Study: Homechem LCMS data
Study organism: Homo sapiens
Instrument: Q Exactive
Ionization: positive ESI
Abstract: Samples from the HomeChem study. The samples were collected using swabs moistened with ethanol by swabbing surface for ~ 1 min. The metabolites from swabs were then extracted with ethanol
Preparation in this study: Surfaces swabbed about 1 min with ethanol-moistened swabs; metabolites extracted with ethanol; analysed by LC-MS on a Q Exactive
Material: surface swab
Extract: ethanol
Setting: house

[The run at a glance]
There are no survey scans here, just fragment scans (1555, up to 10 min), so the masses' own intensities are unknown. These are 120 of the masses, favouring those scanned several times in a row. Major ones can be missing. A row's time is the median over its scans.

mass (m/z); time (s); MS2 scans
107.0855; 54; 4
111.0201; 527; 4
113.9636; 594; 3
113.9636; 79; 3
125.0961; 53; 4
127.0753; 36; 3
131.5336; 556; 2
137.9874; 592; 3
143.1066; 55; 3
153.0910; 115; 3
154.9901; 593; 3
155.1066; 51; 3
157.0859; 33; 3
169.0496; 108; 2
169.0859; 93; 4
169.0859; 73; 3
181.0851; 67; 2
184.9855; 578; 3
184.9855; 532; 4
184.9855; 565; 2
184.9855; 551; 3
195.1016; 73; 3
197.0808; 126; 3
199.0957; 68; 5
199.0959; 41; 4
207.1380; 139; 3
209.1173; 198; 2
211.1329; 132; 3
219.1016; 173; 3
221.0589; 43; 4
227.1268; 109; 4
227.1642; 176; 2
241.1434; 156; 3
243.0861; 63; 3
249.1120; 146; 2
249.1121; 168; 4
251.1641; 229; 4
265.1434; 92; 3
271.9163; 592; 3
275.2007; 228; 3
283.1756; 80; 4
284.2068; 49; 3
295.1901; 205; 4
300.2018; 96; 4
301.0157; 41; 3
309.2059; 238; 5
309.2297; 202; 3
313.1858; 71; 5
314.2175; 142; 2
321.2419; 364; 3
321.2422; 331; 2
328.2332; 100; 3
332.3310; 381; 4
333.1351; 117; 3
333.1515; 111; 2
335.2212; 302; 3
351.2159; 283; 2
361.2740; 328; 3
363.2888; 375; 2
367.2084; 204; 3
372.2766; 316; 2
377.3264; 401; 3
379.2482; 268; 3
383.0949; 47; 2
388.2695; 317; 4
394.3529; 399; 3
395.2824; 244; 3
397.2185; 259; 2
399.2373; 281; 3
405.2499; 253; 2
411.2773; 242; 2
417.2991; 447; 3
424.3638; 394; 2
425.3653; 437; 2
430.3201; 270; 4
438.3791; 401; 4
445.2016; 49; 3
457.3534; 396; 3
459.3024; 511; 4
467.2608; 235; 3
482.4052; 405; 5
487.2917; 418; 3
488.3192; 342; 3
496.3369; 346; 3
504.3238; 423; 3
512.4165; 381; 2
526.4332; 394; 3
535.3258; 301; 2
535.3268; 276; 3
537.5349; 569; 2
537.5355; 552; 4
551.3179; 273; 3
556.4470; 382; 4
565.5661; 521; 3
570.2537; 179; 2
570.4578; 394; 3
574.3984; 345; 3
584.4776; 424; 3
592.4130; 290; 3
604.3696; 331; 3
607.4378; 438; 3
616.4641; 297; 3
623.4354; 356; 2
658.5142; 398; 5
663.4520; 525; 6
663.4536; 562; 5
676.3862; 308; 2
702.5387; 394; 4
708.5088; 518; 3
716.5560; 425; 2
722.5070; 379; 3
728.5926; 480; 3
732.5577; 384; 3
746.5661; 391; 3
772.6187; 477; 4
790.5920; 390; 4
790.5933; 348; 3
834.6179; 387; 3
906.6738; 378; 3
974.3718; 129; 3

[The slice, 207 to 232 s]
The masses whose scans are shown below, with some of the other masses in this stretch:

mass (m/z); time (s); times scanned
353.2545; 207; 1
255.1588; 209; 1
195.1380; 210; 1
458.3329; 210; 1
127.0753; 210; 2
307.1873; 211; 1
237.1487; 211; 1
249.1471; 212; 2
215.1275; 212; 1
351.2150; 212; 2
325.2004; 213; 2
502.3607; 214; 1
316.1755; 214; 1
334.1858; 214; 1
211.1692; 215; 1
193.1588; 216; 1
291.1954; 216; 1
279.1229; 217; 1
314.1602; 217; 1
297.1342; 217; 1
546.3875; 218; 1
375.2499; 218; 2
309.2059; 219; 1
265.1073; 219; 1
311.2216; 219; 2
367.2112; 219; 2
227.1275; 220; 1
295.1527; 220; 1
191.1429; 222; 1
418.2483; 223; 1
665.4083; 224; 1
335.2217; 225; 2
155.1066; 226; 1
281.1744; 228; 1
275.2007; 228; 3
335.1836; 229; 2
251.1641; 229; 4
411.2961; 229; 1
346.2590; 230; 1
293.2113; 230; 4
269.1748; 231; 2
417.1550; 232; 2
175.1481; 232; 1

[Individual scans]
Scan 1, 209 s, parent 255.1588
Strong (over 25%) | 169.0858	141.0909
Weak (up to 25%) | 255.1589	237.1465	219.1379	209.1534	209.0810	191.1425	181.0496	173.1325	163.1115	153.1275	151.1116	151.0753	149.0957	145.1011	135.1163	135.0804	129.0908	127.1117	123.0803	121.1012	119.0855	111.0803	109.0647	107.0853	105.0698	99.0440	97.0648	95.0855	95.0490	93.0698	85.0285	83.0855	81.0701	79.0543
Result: Ion formula C14H23O4+; adduct and structure open. Confidence 1.00.
Annotated peaks:
  81.0701 = C6H9+ (loss of C8H14O4)
  95.0855 = C7H11+ (loss of C7H12O4)
  99.0440 = C5H7O2+ (loss of C9H16O2)
  123.0803 = C8H11O+ (loss of C6H12O3)
  141.0909 = C8H13O2+ (loss of C6H10O2)
  151.0753 = C9H11O2+ (loss of C5H12O2)
  169.0858 = C9H13O3+ (loss of C5H10O)
  209.1534 = C13H21O2+ (loss of CH2O2)
  255.1589 = C14H23O4+ (precursor)

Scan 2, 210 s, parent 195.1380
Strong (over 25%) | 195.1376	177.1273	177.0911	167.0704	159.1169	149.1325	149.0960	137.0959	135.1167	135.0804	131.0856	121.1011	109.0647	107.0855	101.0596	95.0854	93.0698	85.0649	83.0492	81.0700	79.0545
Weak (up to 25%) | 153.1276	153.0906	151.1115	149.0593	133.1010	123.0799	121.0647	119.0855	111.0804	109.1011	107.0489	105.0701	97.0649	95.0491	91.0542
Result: Ion formula C12H19O2+; adduct and structure open. Confidence 1.00.
Annotated peaks:
  79.0545 = C6H7+ (loss of C6H12O2)
  81.0700 = C6H9+ (loss of C6H10O2)
  83.0492 = C5H7O+ (loss of C7H12O)
  85.0649 = C5H9O+ (loss of C7H10O)
  91.0542 = C7H7+ (loss of C5H12O2)
  93.0698 = C7H9+ (loss of C5H10O2)
  95.0491 = C6H7O+ (loss of C6H12O)
  95.0854 = C7H11+ (loss of C5H8O2)
  97.0649 = C6H9O+ (loss of C6H10O)
  101.0596 = C5H9O2+ (loss of C7H10)
  105.0701 = C8H9+ (loss of C4H10O2)
  107.0489 = C7H7O+ (loss of C5H12O)
  107.0855 = C8H11+ (loss of C4H8O2)
  109.0647 = C7H9O+ (loss of C5H10O)
  109.1011 = C8H13+ (loss of C4H6O2)
  111.0804 = C7H11O+ (loss of C5H8O)
  119.0855 = C9H11+ (loss of C3H8O2)
  121.0647 = C8H9O+ (loss of C4H10O)
  121.1011 = C9H13+ (loss of C3H6O2)
  123.0799 = C8H11O+ (loss of C4H8O)
  131.0856 = C10H11+
  133.1010 = C10H13+ (loss of C2H6O2)
  135.0804 = C9H11O+ (loss of C3H8O)
  135.1167 = C10H15+ (loss of C2H4O2)
  137.0959 = C9H13O+ (loss of C3H6O)
  149.0960 = C10H13O+ (loss of C2H6O)
  149.1325 = C11H17+ (loss of CH2O2)
  151.1115 = C10H15O+ (loss of C2H4O)
  153.0906 = C9H13O2+ (loss of C3H6)
  153.1276 = C10H17O+ (loss of C2H2O)
  159.1169 = C12H15+ (loss of 2 H2O)
  177.1273 = C12H17O+ (loss of H2O)
  195.1376 = C12H19O2+ (precursor)

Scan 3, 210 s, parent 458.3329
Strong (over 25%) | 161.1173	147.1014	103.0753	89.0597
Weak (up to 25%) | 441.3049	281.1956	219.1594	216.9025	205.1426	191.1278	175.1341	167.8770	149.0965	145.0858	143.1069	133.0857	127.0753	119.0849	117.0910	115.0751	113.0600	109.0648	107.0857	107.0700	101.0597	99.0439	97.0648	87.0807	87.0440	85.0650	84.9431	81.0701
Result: C21H48NO9+; most likely C21H44O9 as [M+NH4]+. No structure assigned. Confidence 0.91. Class: Organooxygen compounds.
Annotated peaks:
  87.0440 = C4H7O2+
  87.0807 = C5H11O+
  89.0597 = C4H9O2+
  99.0439 = C5H7O2+
  101.0597 = C5H9O2+
  103.0753 = C5H11O2+
  115.0751 = C6H11O2+
  117.0910 = C6H13O2+
  133.0857 = C6H13O3+
  145.0858 = C7H13O3+
  147.1014 = C7H15O3+
  161.1173 = C8H17O3+
  191.1278 = C9H19O4+
  205.1426 = C10H21O4+
  219.1594 = C11H23O4+
  441.3049 = C21H45O9+ (loss of NH3)

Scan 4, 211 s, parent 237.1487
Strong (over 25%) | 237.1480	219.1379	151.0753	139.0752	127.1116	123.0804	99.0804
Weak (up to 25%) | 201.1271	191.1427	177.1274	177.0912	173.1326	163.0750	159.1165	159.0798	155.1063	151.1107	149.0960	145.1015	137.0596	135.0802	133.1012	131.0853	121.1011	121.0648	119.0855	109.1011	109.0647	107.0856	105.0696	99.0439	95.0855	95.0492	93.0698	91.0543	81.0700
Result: Ion formula C14H21O3+; adduct and structure open. Confidence 1.00.
Annotated peaks:
  81.0700 = C6H9+ (loss of C8H12O3)
  91.0543 = C7H7+ (loss of C7H14O3)
  93.0698 = C7H9+ (loss of C7H12O3)
  95.0492 = C6H7O+ (loss of C8H14O2)
  95.0855 = C7H11+ (loss of C7H10O3)
  99.0439 = C5H7O2+ (loss of C9H14O)
  99.0804 = C6H11O+ (loss of C8H10O2)
  105.0696 = C8H9+ (loss of C6H12O3)
  107.0856 = C8H11+ (loss of C6H10O3)
  109.0647 = C7H9O+ (loss of C7H12O2)
  109.1011 = C8H13+ (loss of C6H8O3)
  119.0855 = C9H11+ (loss of C5H10O3)
  121.0648 = C8H9O+ (loss of C6H12O2)
  121.1011 = C9H13+ (loss of C5H8O3)
  123.0804 = C8H11O+ (loss of C6H10O2)
  127.1116 = C8H15O+ (loss of C6H6O2)
  131.0853 = C10H11+ (loss of C4H10O3)
  133.1012 = C10H13+ (loss of C4H8O3)
  135.0802 = C9H11O+ (loss of C5H10O2)
  137.0596 = C8H9O2+ (loss of C6H12O)
  139.0752 = C8H11O2+ (loss of C6H10O)
  145.1015 = C11H13+ (loss of C3H8O3)
  149.0960 = C10H13O+ (loss of C4H8O2)
  151.0753 = C9H11O2+ (loss of C5H10O)
  155.1063 = C9H15O2+ (loss of C5H6O)
  163.0750 = C10H11O2+ (loss of C4H10O)
  173.1326 = C13H17+ (loss of CH2O2 + H2O)
  177.0912 = C11H13O2+ (loss of C3H8O)
  177.1274 = C12H17O+ (loss of C2H4O2)
  191.1427 = C13H19O+ (loss of CH2O2)
  201.1271 = C14H17O+ (loss of 2 H2O)
  219.1379 = C14H19O2+ (loss of H2O)
  237.1480 = C14H21O3+ (precursor)

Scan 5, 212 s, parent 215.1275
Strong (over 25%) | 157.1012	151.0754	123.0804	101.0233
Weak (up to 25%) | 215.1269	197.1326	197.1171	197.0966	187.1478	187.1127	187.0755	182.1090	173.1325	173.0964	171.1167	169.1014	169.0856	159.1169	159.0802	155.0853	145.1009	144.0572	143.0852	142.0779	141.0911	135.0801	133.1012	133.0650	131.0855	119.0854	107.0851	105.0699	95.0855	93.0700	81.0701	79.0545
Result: C11H19O4+; most likely C11H18O4 as [M+H]+. No structure assigned. Confidence 0.94.
Annotated peaks:
  79.0545 = C6H7+ (loss of C5H12O4)
  81.0701 = C6H9+ (loss of C5H10O4)
  93.0700 = C7H9+ (loss of C4H10O4)
  95.0855 = C7H11+ (loss of C4H8O4)
  101.0233 = C4H5O3+ (loss of C7H14O)
  105.0699 = C8H9+
  107.0851 = C8H11+ (loss of C3H8O4)
  119.0854 = C9H11+
  123.0804 = C8H11O+ (loss of C3H8O3)
  131.0855 = C10H11+
  133.0650 = C9H9O+
  135.0801 = C9H11O+
  141.0911 = C8H13O2+ (loss of C3H6O2)
  143.0852 = C11H11+
  151.0754 = C9H11O2+
  169.0856 = C9H13O3+ (loss of C2H6O)
  215.1269 = C11H19O4+ (precursor)

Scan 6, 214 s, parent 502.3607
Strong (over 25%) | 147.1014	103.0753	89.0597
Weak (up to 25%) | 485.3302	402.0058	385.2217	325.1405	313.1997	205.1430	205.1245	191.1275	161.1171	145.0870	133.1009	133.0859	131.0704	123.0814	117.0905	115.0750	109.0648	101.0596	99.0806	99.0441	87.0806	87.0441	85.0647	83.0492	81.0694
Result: C23H52NO10+; most likely C23H48O10 as [M+NH4]+. No structure assigned. Confidence 0.96. Class: Organooxygen compounds.
Annotated peaks:
  83.0492 = C5H7O+
  87.0441 = C4H7O2+
  87.0806 = C5H11O+
  89.0597 = C4H9O2+
  99.0441 = C5H7O2+
  101.0596 = C5H9O2+
  103.0753 = C5H11O2+
  109.0648 = C7H9O+
  117.0905 = C6H13O2+
  133.0859 = C6H13O3+
  147.1014 = C7H15O3+
  161.1171 = C8H17O3+
  191.1275 = C9H19O4+
  205.1430 = C10H21O4+
  485.3302 = C23H49O10+ (loss of NH3)

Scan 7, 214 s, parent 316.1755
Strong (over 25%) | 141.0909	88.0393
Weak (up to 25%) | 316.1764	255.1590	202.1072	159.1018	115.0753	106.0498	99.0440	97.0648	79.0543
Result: Formula only (level 4): ion C15H26NO6+; adduct uncertain.
Annotated peaks:
  88.0393 = C3H6NO2+
  97.0648 = C6H9O+
  99.0440 = C5H7O2+
  115.0753 = C6H11O2+
  141.0909 = C8H13O2+ (loss of C7H13NO4)
  316.1764 = C15H26NO6+ (precursor)

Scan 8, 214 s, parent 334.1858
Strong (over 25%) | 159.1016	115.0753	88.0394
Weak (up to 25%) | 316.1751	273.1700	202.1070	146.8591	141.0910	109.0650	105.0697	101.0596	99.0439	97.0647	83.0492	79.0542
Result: C15H28NO7+; most likely C15H27NO7 as [M+H]+. No structure assigned. Confidence 0.87.
Annotated peaks:
  83.0492 = C5H7O+
  88.0394 = C3H6NO2+
  97.0647 = C6H9O+
  99.0439 = C5H7O2+
  101.0596 = C5H9O2+
  105.0697 = C8H9+
  109.0650 = C7H9O+
  115.0753 = C6H11O2+
  141.0910 = C8H13O2+ (loss of C7H15NO5)
  159.1016 = C8H15O3+ (loss of C7H13NO4)
  202.1070 = C9H16NO4+ (loss of C6H12O3)
  273.1700 = C14H25O5+ (loss of CH3NO2)

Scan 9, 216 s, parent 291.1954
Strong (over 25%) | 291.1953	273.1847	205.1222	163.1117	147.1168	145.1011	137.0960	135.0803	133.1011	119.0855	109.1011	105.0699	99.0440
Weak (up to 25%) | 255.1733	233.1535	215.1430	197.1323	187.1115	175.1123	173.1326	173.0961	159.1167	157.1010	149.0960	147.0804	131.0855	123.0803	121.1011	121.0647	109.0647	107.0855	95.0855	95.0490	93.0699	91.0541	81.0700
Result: Ion formula C18H27O3+; adduct and structure open. Confidence 1.00.
Annotated peaks:
  81.0700 = C6H9+
  91.0541 = C7H7+
  93.0699 = C7H9+ (loss of C11H18O3)
  95.0490 = C6H7O+ (loss of C12H20O2)
  95.0855 = C7H11+ (loss of C11H16O3)
  99.0440 = C5H7O2+ (loss of C13H20O)
  105.0699 = C8H9+ (loss of C10H18O3)
  107.0855 = C8H11+ (loss of C10H16O3)
  109.0647 = C7H9O+ (loss of C11H18O2)
  109.1011 = C8H13+ (loss of C10H14O3)
  119.0855 = C9H11+ (loss of C9H16O3)
  121.0647 = C8H9O+ (loss of C10H18O2)
  121.1011 = C9H13+ (loss of C9H14O3)
  123.0803 = C8H11O+ (loss of C10H16O2)
  131.0855 = C10H11+ (loss of C8H16O3)
  133.1011 = C10H13+ (loss of C8H14O3)
  135.0803 = C9H11O+ (loss of C9H16O2)
  137.0960 = C9H13O+ (loss of C9H14O2)
  145.1011 = C11H13+ (loss of C7H14O3)
  147.0804 = C10H11O+ (loss of C8H16O2)
  147.1168 = C11H15+ (loss of C7H12O3)
  149.0960 = C10H13O+ (loss of C8H14O2)
  157.1010 = C12H13+ (loss of C6H14O3)
  159.1167 = C12H15+ (loss of C6H12O3)
  163.1117 = C11H15O+ (loss of C7H12O2)
  173.0961 = C12H13O+ (loss of C6H14O2)
  173.1326 = C13H17+ (loss of C5H10O3)
  175.1123 = C12H15O+ (loss of C6H12O2)
  187.1115 = C13H15O+ (loss of C5H12O2)
  197.1323 = C15H17+
  205.1222 = C13H17O2+ (loss of C5H10O)
  215.1430 = C15H19O+ (loss of C3H8O2)
  233.1535 = C15H21O2+ (loss of C3H6O)
  255.1733 = C18H23O+ (loss of 2 H2O)
  273.1847 = C18H25O2+ (loss of H2O)
  291.1953 = C18H27O3+ (precursor)

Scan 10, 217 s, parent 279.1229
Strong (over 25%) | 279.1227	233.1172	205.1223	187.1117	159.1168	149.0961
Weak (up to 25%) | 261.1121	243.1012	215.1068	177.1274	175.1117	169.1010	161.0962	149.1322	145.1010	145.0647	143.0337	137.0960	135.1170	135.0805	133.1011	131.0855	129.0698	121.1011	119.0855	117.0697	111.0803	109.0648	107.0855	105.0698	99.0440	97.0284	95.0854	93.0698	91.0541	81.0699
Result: Ion formula C15H19O5+; adduct and structure open. Confidence 1.00.
Annotated peaks:
  81.0699 = C6H9+ (loss of C9H10O5)
  97.0284 = C5H5O2+ (loss of C10H14O3)
  109.0648 = C7H9O+ (loss of C8H10O4)
  131.0855 = C10H11+ (loss of C5H8O5)
  137.0960 = C9H13O+ (loss of C6H6O4)
  143.0337 = C6H7O4+ (loss of C9H12O)
  145.0647 = C10H9O+ (loss of C5H10O4)
  149.0961 = C10H13O+ (loss of C5H6O4)
  159.1168 = C12H15+ (loss of C3H4O5)
  169.1010 = C13H13+ (loss of C2H6O5)
  187.1117 = C13H15O+ (loss of C2H4O4)
  205.1223 = C13H17O2+ (loss of C2H2O3)
  215.1068 = C14H15O2+ (loss of CH2O2 + H2O)
  233.1172 = C14H17O3+ (loss of CH2O2)
  261.1121 = C15H17O4+ (loss of H2O)
  279.1227 = C15H19O5+ (precursor)

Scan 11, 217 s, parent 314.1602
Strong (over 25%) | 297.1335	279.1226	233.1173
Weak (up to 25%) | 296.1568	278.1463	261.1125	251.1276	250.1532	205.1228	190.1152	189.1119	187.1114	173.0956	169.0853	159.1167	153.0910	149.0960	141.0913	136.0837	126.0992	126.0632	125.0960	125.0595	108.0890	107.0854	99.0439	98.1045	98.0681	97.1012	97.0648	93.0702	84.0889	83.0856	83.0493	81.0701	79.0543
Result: C15H24NO6+; most likely C15H20O6 as [M+NH4]+. No structure assigned. Confidence 0.94.
Annotated peaks:
  79.0543 = C6H7+
  81.0701 = C6H9+
  83.0856 = C6H11+
  97.0648 = C6H9O+
  97.1012 = C7H13+
  107.0854 = C8H11+
  125.0595 = C7H9O2+ (loss of C8H15NO4)
  125.0960 = C8H13O+ (loss of C7H11NO5)
  141.0913 = C8H13O2+ (loss of C7H11NO4)
  149.0960 = C10H13O+ (loss of C5H11NO5)
  153.0910 = C9H13O2+ (loss of C6H11NO4)
  159.1167 = C12H15+ (loss of C3H9NO6)
  169.0853 = C9H13O3+ (loss of C6H11NO3)
  187.1114 = C13H15O+
  189.1119 = C9H17O4+ (loss of C6H7NO2)
  205.1228 = C13H17O2+ (loss of C2H7NO4)
  233.1173 = C14H17O3+
  251.1276 = C14H19O4+ (loss of CH5NO2)
  279.1226 = C15H19O5+ (loss of H2O + NH3)
  297.1335 = C15H21O6+ (loss of NH3)

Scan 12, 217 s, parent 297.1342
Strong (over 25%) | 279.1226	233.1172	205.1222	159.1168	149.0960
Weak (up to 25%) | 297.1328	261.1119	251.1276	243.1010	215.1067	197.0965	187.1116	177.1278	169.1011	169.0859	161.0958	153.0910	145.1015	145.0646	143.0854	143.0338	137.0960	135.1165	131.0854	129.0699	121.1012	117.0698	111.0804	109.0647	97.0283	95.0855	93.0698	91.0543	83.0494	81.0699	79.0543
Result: Comes out with scan 11, and together they fit one molecule, C15H20O6, as [M+NH4]+ there and [M+H]+ here. The ion is then C15H21O6+.
Annotated peaks:
  131.0854 = C10H11+ (loss of C5H10O6)
  137.0960 = C9H13O+ (loss of C6H8O5)
  149.0960 = C10H13O+ (loss of C5H8O5)
  159.1168 = C12H15+ (loss of C3H6O6)
  169.1011 = C13H13+
  187.1116 = C13H15O+ (loss of C2H6O5)
  205.1222 = C13H17O2+ (loss of C2H4O4)
  215.1067 = C14H15O2+
  233.1172 = C14H17O3+ (loss of CH2O2 + H2O)
  251.1276 = C14H19O4+ (loss of CH2O2)
  261.1119 = C15H17O4+ (loss of 2 H2O)
  279.1226 = C15H19O5+ (loss of H2O)
  297.1328 = C15H21O6+ (precursor)

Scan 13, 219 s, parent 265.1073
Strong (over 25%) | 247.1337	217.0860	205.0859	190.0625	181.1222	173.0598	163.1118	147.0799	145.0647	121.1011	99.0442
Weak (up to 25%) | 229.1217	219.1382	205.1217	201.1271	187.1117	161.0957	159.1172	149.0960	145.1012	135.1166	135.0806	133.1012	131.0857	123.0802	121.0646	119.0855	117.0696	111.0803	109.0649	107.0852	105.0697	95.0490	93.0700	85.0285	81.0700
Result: Ion formula C14H17O5+; adduct and structure open. Confidence 0.98.
Annotated peaks:
  81.0700 = C6H9+ (loss of C8H8O5)
  85.0285 = C4H5O2+ (loss of C10H12O3)
  93.0700 = C7H9+ (loss of C7H8O5)
  95.0490 = C6H7O+ (loss of C8H10O4)
  99.0442 = C5H7O2+ (loss of C9H10O3)
  105.0697 = C8H9+ (loss of C6H8O5)
  107.0852 = C8H11+ (loss of C6H6O5)
  109.0649 = C7H9O+ (loss of C7H8O4)
  111.0803 = C7H11O+ (loss of C7H6O4)
  117.0696 = C9H9+ (loss of C5H8O5)
  119.0855 = C9H11+ (loss of C5H6O5)
  121.0646 = C8H9O+ (loss of C6H8O4)
  121.1011 = C9H13+ (loss of C5H4O5)
  123.0802 = C8H11O+ (loss of C6H6O4)
  131.0857 = C10H11+ (loss of C4H6O5)
  133.1012 = C10H13+ (loss of C4H4O5)
  135.0806 = C9H11O+ (loss of C5H6O4)
  135.1166 = C10H15+ (loss of C4H2O5)
  145.0647 = C10H9O+ (loss of C4H8O4)
  145.1012 = C11H13+ (loss of C3H4O5)
  147.0799 = C10H11O+ (loss of C4H6O4)
  149.0960 = C10H13O+ (loss of C4H4O4)
  159.1172 = C12H15+ (loss of C2H2O5)
  161.0957 = C11H13O+ (loss of C3H4O4)
  163.1118 = C11H15O+ (loss of C3H2O4)
  173.0598 = C11H9O2+ (loss of C3H8O3)
  181.1222 = C11H17O2+ (loss of C3O3)
  187.1117 = C13H15O+ (loss of CH2O4)
  190.0625 = C11H10O3+•
  205.0859 = C12H13O3+ (loss of C2H4O2)
  217.0860 = C13H13O3+ (loss of CH4O2)

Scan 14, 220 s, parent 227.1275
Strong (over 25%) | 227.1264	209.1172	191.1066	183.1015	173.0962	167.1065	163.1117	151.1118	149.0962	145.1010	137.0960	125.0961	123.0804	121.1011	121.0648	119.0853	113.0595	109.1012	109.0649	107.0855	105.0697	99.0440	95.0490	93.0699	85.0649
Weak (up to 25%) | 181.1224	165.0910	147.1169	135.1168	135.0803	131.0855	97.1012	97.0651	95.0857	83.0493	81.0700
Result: Ion formula C12H19O4+; adduct and structure open. Possibly formed in the source. Confidence 1.00.
Annotated peaks:
  81.0700 = C6H9+ (loss of C6H10O4)
  83.0493 = C5H7O+ (loss of C7H12O3)
  85.0649 = C5H9O+ (loss of C7H10O3)
  93.0699 = C7H9+ (loss of C5H10O4)
  95.0490 = C6H7O+ (loss of C6H12O3)
  95.0857 = C7H11+ (loss of C5H8O4)
  97.0651 = C6H9O+ (loss of C6H10O3)
  97.1012 = C7H13+ (loss of C5H6O4)
  99.0440 = C5H7O2+ (loss of C7H12O2)
  105.0697 = C8H9+ (loss of C4H10O4)
  107.0855 = C8H11+ (loss of C4H8O4)
  109.0649 = C7H9O+ (loss of C5H10O3)
  109.1012 = C8H13+ (loss of C4H6O4)
  113.0595 = C6H9O2+ (loss of C6H10O2)
  119.0853 = C9H11+ (loss of C3H8O4)
  121.0648 = C8H9O+ (loss of C4H10O3)
  121.1011 = C9H13+ (loss of C3H6O4)
  123.0804 = C8H11O+ (loss of C4H8O3)
  125.0961 = C8H13O+ (loss of C4H6O3)
  131.0855 = C10H11+
  135.0803 = C9H11O+ (loss of C3H8O3)
  135.1168 = C10H15+ (loss of C2H4O4)
  137.0960 = C9H13O+ (loss of C3H6O3)
  145.1010 = C11H13+
  147.1169 = C11H15+ (loss of CH4O4)
  149.0962 = C10H13O+ (loss of C2H6O3)
  151.1118 = C10H15O+ (loss of C2H4O3)
  163.1117 = C11H15O+ (loss of CH2O2 + H2O)
  165.0910 = C10H13O2+ (loss of C2H6O2)
  167.1065 = C10H15O2+ (loss of C2H4O2)
  173.0962 = C12H13O+ (loss of 3 H2O)
  181.1224 = C11H17O2+ (loss of CH2O2)
  183.1015 = C10H15O3+ (loss of C2H4O)
  191.1066 = C12H15O2+ (loss of 2 H2O)
  209.1172 = C12H17O3+ (loss of H2O)
  227.1264 = C12H19O4+ (precursor)

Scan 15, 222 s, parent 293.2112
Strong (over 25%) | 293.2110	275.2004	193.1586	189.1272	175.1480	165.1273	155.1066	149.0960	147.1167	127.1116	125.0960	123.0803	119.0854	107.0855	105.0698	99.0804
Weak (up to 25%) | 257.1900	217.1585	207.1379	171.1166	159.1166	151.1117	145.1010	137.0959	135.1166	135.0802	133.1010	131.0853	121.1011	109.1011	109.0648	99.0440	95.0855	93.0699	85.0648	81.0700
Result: Ion formula C18H29O3+; adduct and structure open. Confidence 1.00.
Annotated peaks:
  81.0700 = C6H9+
  85.0648 = C5H9O+
  93.0699 = C7H9+
  95.0855 = C7H11+ (loss of C11H18O3)
  99.0440 = C5H7O2+ (loss of C13H22O)
  99.0804 = C6H11O+ (loss of C12H18O2)
  105.0698 = C8H9+ (loss of C10H20O3)
  107.0855 = C8H11+ (loss of C10H18O3)
  109.0648 = C7H9O+ (loss of C11H20O2)
  109.1011 = C8H13+ (loss of C10H16O3)
  119.0854 = C9H11+ (loss of C9H18O3)
  121.1011 = C9H13+ (loss of C9H16O3)
  123.0803 = C8H11O+ (loss of C10H18O2)
  125.0960 = C8H13O+ (loss of C10H16O2)
  127.1116 = C8H15O+ (loss of C10H14O2)
  131.0853 = C10H11+ (loss of C8H18O3)
  133.1010 = C10H13+ (loss of C8H16O3)
  135.0802 = C9H11O+ (loss of C9H18O2)
  135.1166 = C10H15+ (loss of C8H14O3)
  137.0959 = C9H13O+ (loss of C9H16O2)
  145.1010 = C11H13+ (loss of C7H16O3)
  147.1167 = C11H15+ (loss of C7H14O3)
  149.0960 = C10H13O+ (loss of C8H16O2)
  151.1117 = C10H15O+ (loss of C8H14O2)
  155.1066 = C9H15O2+ (loss of C9H14O)
  159.1166 = C12H15+ (loss of C6H14O3)
  165.1273 = C11H17O+ (loss of C7H12O2)
  175.1480 = C13H19+ (loss of C5H10O3)
  189.1272 = C13H17O+ (loss of C5H12O2)
  193.1586 = C13H21O+ (loss of C5H8O2)
  207.1379 = C13H19O2+ (loss of C5H10O)
  217.1585 = C15H21O+ (loss of C3H8O2)
  257.1900 = C18H25O+ (loss of 2 H2O)
  275.2004 = C18H27O2+ (loss of H2O)
  293.2110 = C18H29O3+ (precursor)

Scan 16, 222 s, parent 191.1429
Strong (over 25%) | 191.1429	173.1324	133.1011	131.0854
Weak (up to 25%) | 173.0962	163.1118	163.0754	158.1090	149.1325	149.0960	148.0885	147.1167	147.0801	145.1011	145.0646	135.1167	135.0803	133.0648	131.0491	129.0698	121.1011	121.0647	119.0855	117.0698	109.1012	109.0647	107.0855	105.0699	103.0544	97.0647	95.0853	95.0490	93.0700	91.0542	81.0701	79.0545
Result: Ion formula C13H19O+; adduct and structure open. Confidence 1.00.
Annotated peaks:
  91.0542 = C7H7+ (loss of C6H12O)
  93.0700 = C7H9+ (loss of C6H10O)
  95.0490 = C6H7O+ (loss of C7H12)
  105.0699 = C8H9+ (loss of C5H10O)
  107.0855 = C8H11+ (loss of C5H8O)
  109.0647 = C7H9O+ (loss of C6H10)
  117.0698 = C9H9+ (loss of C4H10O)
  119.0855 = C9H11+ (loss of C4H8O)
  121.0647 = C8H9O+ (loss of C5H10)
  121.1011 = C9H13+ (loss of C4H6O)
  131.0854 = C10H11+ (loss of C3H8O)
  133.0648 = C9H9O+ (loss of C4H10)
  133.1011 = C10H13+ (loss of C3H6O)
  135.0803 = C9H11O+ (loss of C4H8)
  145.1011 = C11H13+ (loss of C2H6O)
  147.1167 = C11H15+ (loss of C2H4O)
  149.0960 = C10H13O+ (loss of C3H6)
  149.1325 = C11H17+ (loss of C2H2O)
  163.1118 = C11H15O+ (loss of C2H4)
  173.1324 = C13H17+ (loss of H2O)
  191.1429 = C13H19O+ (precursor)

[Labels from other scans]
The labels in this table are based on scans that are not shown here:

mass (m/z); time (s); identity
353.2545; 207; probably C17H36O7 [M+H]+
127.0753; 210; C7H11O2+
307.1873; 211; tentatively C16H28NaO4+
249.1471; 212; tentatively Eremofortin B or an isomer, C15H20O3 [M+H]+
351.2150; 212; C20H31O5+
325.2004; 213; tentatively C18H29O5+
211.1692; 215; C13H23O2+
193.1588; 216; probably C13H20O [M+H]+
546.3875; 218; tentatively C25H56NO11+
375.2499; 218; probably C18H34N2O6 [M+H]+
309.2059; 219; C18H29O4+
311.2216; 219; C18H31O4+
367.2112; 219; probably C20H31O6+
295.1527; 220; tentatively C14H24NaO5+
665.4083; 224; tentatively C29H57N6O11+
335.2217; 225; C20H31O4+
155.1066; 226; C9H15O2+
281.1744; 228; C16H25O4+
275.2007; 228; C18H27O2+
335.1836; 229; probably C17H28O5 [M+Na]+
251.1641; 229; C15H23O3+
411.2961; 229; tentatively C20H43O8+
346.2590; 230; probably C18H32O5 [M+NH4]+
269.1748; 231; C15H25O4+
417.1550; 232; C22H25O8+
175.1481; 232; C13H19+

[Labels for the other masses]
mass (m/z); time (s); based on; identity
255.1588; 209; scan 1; C14H23O4+
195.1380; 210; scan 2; C12H19O2+
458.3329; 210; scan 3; probably C21H44O9 [M+NH4]+
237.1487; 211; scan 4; C14H21O3+
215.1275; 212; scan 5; probably C11H18O4 [M+H]+
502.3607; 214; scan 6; probably C23H48O10 [M+NH4]+
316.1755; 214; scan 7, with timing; probably [M+H-H2O]+ of the molecule that gives 334.1858 (C15H27NO7)
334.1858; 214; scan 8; probably C15H27NO7 [M+H]+
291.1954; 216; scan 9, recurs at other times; C18H27O3+ (perhaps background, or a peak's tail)
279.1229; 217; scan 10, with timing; probably [M+H-H2O]+ of the molecule that gives 314.1602 (C15H20O6)
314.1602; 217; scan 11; probably C15H20O6 [M+NH4]+
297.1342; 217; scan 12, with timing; probably [M+H]+ of the molecule that gives 314.1602 (C15H20O6)
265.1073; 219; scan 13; C14H17O5+
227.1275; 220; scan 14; C12H19O4+
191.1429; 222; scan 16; C13H19O+
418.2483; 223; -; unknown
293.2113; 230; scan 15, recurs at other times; C18H29O3+ (perhaps background, or a peak's tail)

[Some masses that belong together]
- At 214 s, 2 masses probably come from one molecule, C15H27NO7: 334.1858 [M+H]+ and 316.1755 [M+H-H2O]+.
- At 217 s, 3 masses probably come from one molecule, C15H20O6: 314.1602 [M+NH4]+, 297.1342 [M+H]+ and 279.1229 [M+H-H2O]+.